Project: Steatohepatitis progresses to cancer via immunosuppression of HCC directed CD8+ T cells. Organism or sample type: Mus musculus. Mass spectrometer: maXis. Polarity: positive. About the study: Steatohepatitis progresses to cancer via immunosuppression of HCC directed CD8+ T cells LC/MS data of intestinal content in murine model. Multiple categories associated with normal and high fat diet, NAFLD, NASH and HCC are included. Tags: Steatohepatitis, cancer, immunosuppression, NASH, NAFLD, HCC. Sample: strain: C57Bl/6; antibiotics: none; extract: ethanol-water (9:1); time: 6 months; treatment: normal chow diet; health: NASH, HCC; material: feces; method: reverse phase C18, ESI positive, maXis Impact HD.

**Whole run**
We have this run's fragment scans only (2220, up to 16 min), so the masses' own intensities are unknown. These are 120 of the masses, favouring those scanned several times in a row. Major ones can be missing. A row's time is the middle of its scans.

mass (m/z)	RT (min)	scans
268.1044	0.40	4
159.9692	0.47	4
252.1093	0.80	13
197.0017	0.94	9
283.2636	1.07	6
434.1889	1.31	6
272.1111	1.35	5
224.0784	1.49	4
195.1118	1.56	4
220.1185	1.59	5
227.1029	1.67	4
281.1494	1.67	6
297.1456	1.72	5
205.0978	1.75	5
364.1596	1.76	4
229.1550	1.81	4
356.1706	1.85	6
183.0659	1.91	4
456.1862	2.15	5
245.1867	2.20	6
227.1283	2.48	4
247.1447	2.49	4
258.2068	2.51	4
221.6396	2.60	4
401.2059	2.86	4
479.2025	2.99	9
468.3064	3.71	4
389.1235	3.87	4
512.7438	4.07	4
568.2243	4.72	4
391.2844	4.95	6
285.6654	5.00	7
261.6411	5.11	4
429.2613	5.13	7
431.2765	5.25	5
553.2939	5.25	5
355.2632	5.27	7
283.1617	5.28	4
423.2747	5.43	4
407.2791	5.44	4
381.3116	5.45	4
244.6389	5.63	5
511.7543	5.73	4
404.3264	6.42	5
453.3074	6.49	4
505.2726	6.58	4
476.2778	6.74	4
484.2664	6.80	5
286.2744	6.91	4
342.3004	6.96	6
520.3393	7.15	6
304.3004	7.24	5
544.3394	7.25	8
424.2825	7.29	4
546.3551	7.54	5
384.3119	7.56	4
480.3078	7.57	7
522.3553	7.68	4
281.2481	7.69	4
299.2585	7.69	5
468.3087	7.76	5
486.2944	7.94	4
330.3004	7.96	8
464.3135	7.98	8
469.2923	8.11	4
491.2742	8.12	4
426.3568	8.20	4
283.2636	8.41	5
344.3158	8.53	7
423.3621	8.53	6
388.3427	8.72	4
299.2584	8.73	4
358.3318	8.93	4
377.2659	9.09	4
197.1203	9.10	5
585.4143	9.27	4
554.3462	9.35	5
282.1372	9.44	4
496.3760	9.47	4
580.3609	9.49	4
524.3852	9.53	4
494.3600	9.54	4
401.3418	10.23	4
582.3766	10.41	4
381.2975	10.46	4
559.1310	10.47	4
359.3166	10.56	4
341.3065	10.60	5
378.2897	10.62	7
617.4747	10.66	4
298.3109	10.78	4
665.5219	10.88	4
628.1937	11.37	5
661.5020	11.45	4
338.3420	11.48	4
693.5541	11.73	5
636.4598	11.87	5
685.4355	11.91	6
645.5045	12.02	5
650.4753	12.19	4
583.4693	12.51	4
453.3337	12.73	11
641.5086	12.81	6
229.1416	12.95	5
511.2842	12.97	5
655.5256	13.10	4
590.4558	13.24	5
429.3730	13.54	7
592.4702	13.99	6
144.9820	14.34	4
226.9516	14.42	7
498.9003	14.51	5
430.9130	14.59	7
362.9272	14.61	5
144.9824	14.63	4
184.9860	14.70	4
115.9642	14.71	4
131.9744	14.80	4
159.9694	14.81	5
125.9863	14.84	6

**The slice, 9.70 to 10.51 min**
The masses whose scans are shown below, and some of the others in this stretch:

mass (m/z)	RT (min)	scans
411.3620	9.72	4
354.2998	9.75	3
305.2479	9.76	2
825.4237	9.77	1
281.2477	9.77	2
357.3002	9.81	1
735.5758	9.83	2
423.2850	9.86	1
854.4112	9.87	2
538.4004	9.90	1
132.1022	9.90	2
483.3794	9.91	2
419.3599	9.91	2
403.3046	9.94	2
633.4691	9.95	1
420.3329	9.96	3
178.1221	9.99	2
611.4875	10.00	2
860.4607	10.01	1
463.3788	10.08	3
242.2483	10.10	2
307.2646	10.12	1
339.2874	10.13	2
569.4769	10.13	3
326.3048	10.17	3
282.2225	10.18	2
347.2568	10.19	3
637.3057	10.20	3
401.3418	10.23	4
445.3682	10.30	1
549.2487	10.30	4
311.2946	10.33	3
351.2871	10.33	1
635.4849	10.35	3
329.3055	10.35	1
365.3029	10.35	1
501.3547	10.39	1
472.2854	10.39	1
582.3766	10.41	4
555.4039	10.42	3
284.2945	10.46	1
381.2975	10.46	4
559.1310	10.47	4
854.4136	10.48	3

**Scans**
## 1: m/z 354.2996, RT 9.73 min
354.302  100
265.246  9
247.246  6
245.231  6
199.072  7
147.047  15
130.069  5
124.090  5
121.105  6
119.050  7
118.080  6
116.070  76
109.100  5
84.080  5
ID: Likely formula C21H39NO3 ([M+H]+, ion C21H40NO3+). Estimated probability 0.83. Class: Carboxylic acids and derivatives.
Structure candidates for C21H39NO3 [M+H]+, most likely first: N-Palmitoyl proline, CCCCCCCCCCCCCCCC(=O)N1CCCC1C(=O)O, p=31%; not listed, p=69%
Assigned peaks: m/z 354.302 C21H40NO3+ (precursor); m/z 119.050 C8H7O+; m/z 116.070 C5H10NO2+; m/z 109.100 C8H13+; m/z 84.080 C5H10N+

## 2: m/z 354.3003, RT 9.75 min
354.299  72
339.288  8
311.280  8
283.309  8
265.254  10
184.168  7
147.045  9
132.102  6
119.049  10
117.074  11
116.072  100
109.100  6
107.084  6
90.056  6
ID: Likely formula C21H39NO3 ([M+H]+, ion C21H40NO3+). Estimated probability 0.73.
Assigned peaks: m/z 354.299 C21H40NO3+ (precursor); m/z 265.254 C18H33O+ (loss of C3H7NO2); m/z 184.168 C11H22NO+; m/z 132.102 C6H14NO2+; m/z 119.049 C8H7O+; m/z 116.072 C5H10NO2+; m/z 109.100 C8H13+; m/z 90.056 C3H8NO2+

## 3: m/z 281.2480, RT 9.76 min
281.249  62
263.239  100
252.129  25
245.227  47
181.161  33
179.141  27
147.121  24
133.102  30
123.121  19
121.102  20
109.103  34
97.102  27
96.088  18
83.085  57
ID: Composition C18H33O2+; not identified further. Estimated probability 1.00.
Assigned peaks: m/z 281.249 C18H33O2+ (precursor); m/z 263.239 C18H31O+ (loss of H2O); m/z 245.227 C18H29+ (loss of 2 H2O); m/z 133.102 C10H13+; m/z 121.102 C9H13+; m/z 109.103 C8H13+; m/z 97.102 C7H13+; m/z 83.085 C6H11+

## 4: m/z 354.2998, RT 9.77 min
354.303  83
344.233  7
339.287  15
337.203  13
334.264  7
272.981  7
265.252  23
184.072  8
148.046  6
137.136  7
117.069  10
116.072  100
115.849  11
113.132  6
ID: Tentative composition C21H40NO3+. Estimated probability 0.88.
Assigned peaks: m/z 354.303 C21H40NO3+ (precursor); m/z 265.252 C18H33O+ (loss of C3H7NO2); m/z 117.069 C9H9+; m/z 116.072 C5H10NO2+; m/z 113.132 C8H17+

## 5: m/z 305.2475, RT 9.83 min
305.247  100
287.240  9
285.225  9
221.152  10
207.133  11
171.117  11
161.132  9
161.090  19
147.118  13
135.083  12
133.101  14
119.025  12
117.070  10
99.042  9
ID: Composition C20H33O2+; not identified further.

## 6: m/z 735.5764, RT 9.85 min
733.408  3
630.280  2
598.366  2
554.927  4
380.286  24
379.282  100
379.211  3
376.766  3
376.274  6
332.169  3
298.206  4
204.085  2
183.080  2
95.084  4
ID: Composition C42H80NaO8+; not identified further. Estimated probability 0.95.

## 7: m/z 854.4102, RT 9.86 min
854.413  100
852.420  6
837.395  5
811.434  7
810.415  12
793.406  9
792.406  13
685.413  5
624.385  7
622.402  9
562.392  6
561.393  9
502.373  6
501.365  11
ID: Losses from the precursor: CO2 to 810.415.

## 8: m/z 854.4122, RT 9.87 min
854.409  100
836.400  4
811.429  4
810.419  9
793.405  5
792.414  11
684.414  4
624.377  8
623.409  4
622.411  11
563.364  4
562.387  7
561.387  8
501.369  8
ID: Losses from the precursor: H2O to 836.400, CO2 to 810.419.

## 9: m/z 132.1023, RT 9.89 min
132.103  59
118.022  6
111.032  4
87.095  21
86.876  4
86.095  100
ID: Likely formula C6H13NO2 ([M+H]+, ion C6H14NO2+). Estimated probability 0.91.
Structure candidates for C6H13NO2 [M+H]+, most likely first: Leucine, CC(C)CC(N)C(=O)O, p=30%; not listed, p=70%
Assigned peaks: m/z 132.103 C6H14NO2+ (precursor); m/z 86.095 C5H12N+ (loss of CH2O2)

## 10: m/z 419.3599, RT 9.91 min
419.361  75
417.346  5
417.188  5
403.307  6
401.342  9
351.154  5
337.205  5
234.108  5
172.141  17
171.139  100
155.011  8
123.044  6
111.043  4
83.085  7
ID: Candidate ion formulas, none certain: C26H47N2O2+, score 0.11. Fragments with one fitting formula: 83.085 C6H11+.

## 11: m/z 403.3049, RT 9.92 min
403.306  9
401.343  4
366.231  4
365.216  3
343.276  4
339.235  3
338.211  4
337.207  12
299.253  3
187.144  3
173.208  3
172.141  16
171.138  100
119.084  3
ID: Likely formula C22H42O6 ([M+H]+, ion C22H43O6+). This scan alone may not settle the call. Estimated probability 0.73.
Assigned peaks: m/z 403.306 C22H43O6+ (precursor); m/z 171.138 C10H19O2+

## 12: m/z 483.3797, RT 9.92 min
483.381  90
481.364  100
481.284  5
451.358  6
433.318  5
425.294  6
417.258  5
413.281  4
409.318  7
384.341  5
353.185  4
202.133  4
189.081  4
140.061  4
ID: Composition C30H52NaO3+; not identified further. This scan alone may not settle the call.

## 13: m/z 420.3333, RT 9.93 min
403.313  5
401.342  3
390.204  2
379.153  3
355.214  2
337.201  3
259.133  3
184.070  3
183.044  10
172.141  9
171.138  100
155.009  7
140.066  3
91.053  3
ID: Elutes with scan 11, and together they fit one molecule, C22H42O6, as [M+H]+ there and [M+NH4]+ here. Likely Triethylene glycol bis(2-ethylhexanoate), CCCCC(CC)C(=O)OCCOCCOCCOC(=O)C(CC)CCCC or a close isomer (C22H42O6, [M+NH4]+). This scan alone may not settle the call. Estimated probability 0.70.
Structure candidates for C22H42O6 [M+NH4]+, most likely first: Triethylene glycol bis(2-ethylhexanoate), CCCCC(CC)C(=O)OCCOCCOCCOC(=O)C(CC)CCCC, p=33%; not listed, p=67%
Assigned peaks: m/z 171.138 C10H19O2+

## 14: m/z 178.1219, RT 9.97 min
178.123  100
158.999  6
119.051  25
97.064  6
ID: Tentative composition C11H16NO+. Estimated probability 0.57.
Assigned peaks: m/z 178.123 C11H16NO+ (precursor); m/z 119.051 C8H7O+ (loss of C3H9N); m/z 97.064 C6H9O+ (loss of C5H7N)

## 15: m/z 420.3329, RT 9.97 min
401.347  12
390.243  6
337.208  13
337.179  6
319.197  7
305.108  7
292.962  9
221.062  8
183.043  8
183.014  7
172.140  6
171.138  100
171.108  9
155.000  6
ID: Comes out with scan 11, and the two masses fit one molecule, C22H42O6, as [M+H]+ there and [M+NH4]+ here. Likely Triethylene glycol bis(2-ethylhexanoate), CCCCC(CC)C(=O)OCCOCCOCCOC(=O)C(CC)CCCC or a close isomer (C22H42O6, [M+NH4]+). This scan alone may not settle the call. Estimated probability 0.70.
Structure candidates for C22H42O6 [M+NH4]+, most likely first: Triethylene glycol bis(2-ethylhexanoate), CCCCC(CC)C(=O)OCCOCCOCCOC(=O)C(CC)CCCC, p=33%; not listed, p=67%
Assigned peaks: m/z 171.138 C10H19O2+

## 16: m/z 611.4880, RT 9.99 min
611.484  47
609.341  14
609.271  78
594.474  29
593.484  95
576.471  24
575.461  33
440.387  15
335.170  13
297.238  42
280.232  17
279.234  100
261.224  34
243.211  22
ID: Tentative composition C36H67O7+. This scan alone may not settle the call.

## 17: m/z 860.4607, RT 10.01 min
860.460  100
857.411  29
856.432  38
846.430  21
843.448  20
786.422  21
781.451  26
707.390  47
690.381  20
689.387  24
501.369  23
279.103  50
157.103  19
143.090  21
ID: No confident match or formula.

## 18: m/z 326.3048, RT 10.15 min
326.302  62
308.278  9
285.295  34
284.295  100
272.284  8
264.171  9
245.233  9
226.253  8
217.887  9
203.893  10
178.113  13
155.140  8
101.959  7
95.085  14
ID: Composition C20H40NO2+; not identified further. Estimated probability 0.96.
Assigned peaks: m/z 326.302 C20H40NO2+ (precursor); m/z 284.295 C18H38NO+ (loss of C2H2O); m/z 226.253 C15H32N+; m/z 95.085 C7H11+

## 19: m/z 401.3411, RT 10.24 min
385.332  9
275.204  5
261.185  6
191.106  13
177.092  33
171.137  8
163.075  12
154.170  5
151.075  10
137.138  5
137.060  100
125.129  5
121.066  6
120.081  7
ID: Tentative composition C27H45O2+. Estimated probability 0.83.
Assigned peaks: m/z 261.185 C17H25O2+; m/z 191.106 C12H15O2+; m/z 177.092 C11H13O2+; m/z 171.137 C10H19O2+; m/z 163.075 C10H11O2+; m/z 151.075 C9H11O2+; m/z 137.060 C8H9O2+; m/z 121.066 C8H9O+

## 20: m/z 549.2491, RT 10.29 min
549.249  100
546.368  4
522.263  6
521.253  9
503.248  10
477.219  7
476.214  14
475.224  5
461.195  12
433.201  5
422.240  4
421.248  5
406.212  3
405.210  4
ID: Losses from the precursor: CO to 521.253.

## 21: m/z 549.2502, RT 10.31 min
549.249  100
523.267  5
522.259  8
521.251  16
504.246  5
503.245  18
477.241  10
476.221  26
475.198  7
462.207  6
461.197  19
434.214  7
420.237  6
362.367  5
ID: Losses from the precursor: CH2O2 to 503.245.

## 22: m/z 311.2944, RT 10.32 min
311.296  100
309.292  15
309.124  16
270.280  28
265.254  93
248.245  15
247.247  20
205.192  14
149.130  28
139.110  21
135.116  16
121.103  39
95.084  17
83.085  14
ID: Probably FA 18:1 ethyl ester, C20H38O2, as [M+H]+. Estimated probability 0.78.
Assigned peaks: m/z 311.296 C20H39O2+ (precursor); m/z 265.254 C18H33O+ (loss of C2H6O); m/z 139.110 C9H15O+; m/z 135.116 C10H15+; m/z 121.103 C9H13+; m/z 95.084 C7H11+; m/z 83.085 C6H11+

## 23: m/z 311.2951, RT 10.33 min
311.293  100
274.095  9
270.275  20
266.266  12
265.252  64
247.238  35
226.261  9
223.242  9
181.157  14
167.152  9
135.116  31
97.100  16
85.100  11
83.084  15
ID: Likely formula C20H38O2 ([M+H]+, ion C20H39O2+). Estimated probability 0.75. Class: Fatty Acyls.
Assigned peaks: m/z 311.293 C20H39O2+ (precursor); m/z 265.252 C18H33O+ (loss of C2H6O); m/z 223.242 C16H31+ (loss of C4H8O2); m/z 181.157 C12H21O+; m/z 135.116 C10H15+; m/z 97.100 C7H13+; m/z 85.100 C6H13+; m/z 83.084 C6H11+

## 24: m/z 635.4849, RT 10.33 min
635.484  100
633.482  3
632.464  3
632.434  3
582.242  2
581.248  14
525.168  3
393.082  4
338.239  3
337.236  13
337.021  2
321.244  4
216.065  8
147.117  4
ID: Tentative composition C36H68NaO7+. This scan alone may not settle the call.

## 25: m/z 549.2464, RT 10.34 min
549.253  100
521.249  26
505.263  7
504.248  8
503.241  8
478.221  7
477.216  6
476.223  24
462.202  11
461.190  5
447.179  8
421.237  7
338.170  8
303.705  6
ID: Candidate ion formulas, none certain: C24H41N2O10S+, score 0.10. Losses from the precursor: CO to 521.249, CH2O2 to 503.241.

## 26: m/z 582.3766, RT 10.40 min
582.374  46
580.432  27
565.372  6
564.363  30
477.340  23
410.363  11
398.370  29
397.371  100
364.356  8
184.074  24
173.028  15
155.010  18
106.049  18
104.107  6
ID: Tentatively the lipid LPS 22:0 (C28H56NO9P, [M+H]+). Estimated probability 0.69.
Assigned peaks: m/z 582.374 C28H57NO9P+ (precursor); m/z 564.363 C28H55NO8P+ (loss of H2O); m/z 410.363 C25H48NO3+; m/z 397.371 C25H49O3+; m/z 364.356 C24H46NO+; m/z 155.010 C3H8O5P+; m/z 106.049 C3H8NO3+; m/z 104.107 C5H14NO+

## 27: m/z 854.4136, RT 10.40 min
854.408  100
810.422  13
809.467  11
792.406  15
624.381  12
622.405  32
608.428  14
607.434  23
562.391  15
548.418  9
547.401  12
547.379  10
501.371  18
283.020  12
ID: Losses from the precursor: CO2 to 810.422.

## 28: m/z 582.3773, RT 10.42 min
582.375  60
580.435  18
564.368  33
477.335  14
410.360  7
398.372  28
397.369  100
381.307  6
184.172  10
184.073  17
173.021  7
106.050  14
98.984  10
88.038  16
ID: Tentatively the lipid LPS 22:0 (C28H56NO9P, [M+H]+). Estimated probability 0.69.
Assigned peaks: m/z 582.375 C28H57NO9P+ (precursor); m/z 564.368 C28H55NO8P+ (loss of H2O); m/z 477.335 C25H50O6P+; m/z 410.360 C25H48NO3+; m/z 397.369 C25H49O3+; m/z 184.073 C5H15NO4P+; m/z 173.021 C3H10O6P+; m/z 106.050 C3H8NO3+; m/z 98.984 H4O4P+; m/z 88.038 C3H6NO2+

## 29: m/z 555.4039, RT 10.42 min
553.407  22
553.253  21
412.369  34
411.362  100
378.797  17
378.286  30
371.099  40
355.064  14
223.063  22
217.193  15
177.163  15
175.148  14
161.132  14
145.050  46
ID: Tentative composition C35H55O5+. This scan alone may not settle the call. Estimated probability 0.80.
Assigned peaks: m/z 411.362 C29H47O+; m/z 217.193 C16H25+; m/z 177.163 C13H21+; m/z 175.148 C13H19+; m/z 161.132 C12H17+; m/z 145.050 C6H9O4+

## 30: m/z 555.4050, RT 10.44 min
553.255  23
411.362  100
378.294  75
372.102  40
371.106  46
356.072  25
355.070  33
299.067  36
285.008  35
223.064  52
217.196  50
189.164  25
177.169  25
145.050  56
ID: Tentative composition C35H55O5+. This scan alone may not settle the call. Much of the strong signal is not assigned to this ion.

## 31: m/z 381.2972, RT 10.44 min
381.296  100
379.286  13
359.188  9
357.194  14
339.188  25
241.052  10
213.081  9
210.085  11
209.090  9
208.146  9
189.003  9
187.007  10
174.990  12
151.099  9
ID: Tentative composition C21H42NaO4+. This scan alone may not settle the call.

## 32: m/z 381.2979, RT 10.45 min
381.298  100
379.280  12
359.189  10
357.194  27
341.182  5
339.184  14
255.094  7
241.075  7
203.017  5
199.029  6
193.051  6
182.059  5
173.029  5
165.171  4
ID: Tentative composition C21H42NaO4+. This scan alone may not settle the call.

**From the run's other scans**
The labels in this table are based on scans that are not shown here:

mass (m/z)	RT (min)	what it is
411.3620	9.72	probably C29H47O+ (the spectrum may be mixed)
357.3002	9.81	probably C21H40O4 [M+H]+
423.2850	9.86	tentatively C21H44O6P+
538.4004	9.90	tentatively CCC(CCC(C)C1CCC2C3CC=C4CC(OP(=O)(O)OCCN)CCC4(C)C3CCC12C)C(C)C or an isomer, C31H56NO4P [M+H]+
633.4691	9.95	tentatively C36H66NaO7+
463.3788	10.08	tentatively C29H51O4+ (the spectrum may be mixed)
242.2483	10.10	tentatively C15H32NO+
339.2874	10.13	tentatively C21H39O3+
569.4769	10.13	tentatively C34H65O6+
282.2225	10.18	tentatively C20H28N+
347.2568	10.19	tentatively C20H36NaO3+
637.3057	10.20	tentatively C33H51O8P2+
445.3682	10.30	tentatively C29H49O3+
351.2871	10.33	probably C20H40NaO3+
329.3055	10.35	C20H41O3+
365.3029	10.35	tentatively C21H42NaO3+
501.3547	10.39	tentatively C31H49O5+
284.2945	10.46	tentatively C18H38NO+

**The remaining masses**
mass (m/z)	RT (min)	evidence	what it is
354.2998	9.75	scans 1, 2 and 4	probably C21H39NO3 [M+H]+
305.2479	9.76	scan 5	probably C20H33O2+
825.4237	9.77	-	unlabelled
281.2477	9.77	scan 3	C18H33O2+
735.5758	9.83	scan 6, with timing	probably [2M+Na]+ of the molecule that gives 357.3002 (C21H40O4)
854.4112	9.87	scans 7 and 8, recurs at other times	unlabelled (perhaps background, or a peak's tail)
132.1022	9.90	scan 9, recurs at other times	probably C6H13NO2 [M+H]+ (perhaps background, or a peak's tail)
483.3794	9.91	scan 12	probably C30H52NaO3+
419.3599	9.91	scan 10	unlabelled
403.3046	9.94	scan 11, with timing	probably [M+H]+ of the molecule that gives 420.3329 (likely Triethylene glycol bis(2-ethylhexanoate) or an isomer), usually a lab contaminant
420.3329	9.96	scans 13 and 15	likely Triethylene glycol bis(2-ethylhexanoate) or an isomer, C22H42O6 [M+NH4]+, usually a lab contaminant
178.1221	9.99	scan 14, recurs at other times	tentatively C11H16NO+ (perhaps background, or a peak's tail)
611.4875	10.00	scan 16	tentatively C36H67O7+
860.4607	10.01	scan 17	unlabelled
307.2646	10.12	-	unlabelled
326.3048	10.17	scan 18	C20H40NO2+
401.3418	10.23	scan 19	tentatively C27H45O2+
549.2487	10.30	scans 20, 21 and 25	unlabelled
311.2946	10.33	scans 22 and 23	likely FA 18:1 ethyl ester, C20H38O2 [M+H]+
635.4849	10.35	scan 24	tentatively C36H68NaO7+
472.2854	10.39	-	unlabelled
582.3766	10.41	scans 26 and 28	tentatively LPS 22:0, C28H56NO9P [M+H]+
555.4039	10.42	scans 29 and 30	tentatively C35H55O5+
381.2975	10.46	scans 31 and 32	tentatively C21H42NaO4+
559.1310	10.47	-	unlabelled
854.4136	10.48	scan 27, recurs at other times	unlabelled (perhaps background, or a peak's tail)

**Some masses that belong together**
- At 9.81 min, 2 masses probably come from one molecule, C21H40O4: 357.3002 [M+H]+ and 735.5758 [2M+Na]+.
- At 9.96 min, 2 masses probably come from one molecule, likely Triethylene glycol bis(2-ethylhexanoate) or an isomer (C22H42O6), usually a lab contaminant: 420.3329 [M+NH4]+ and 403.3046 [M+H]+.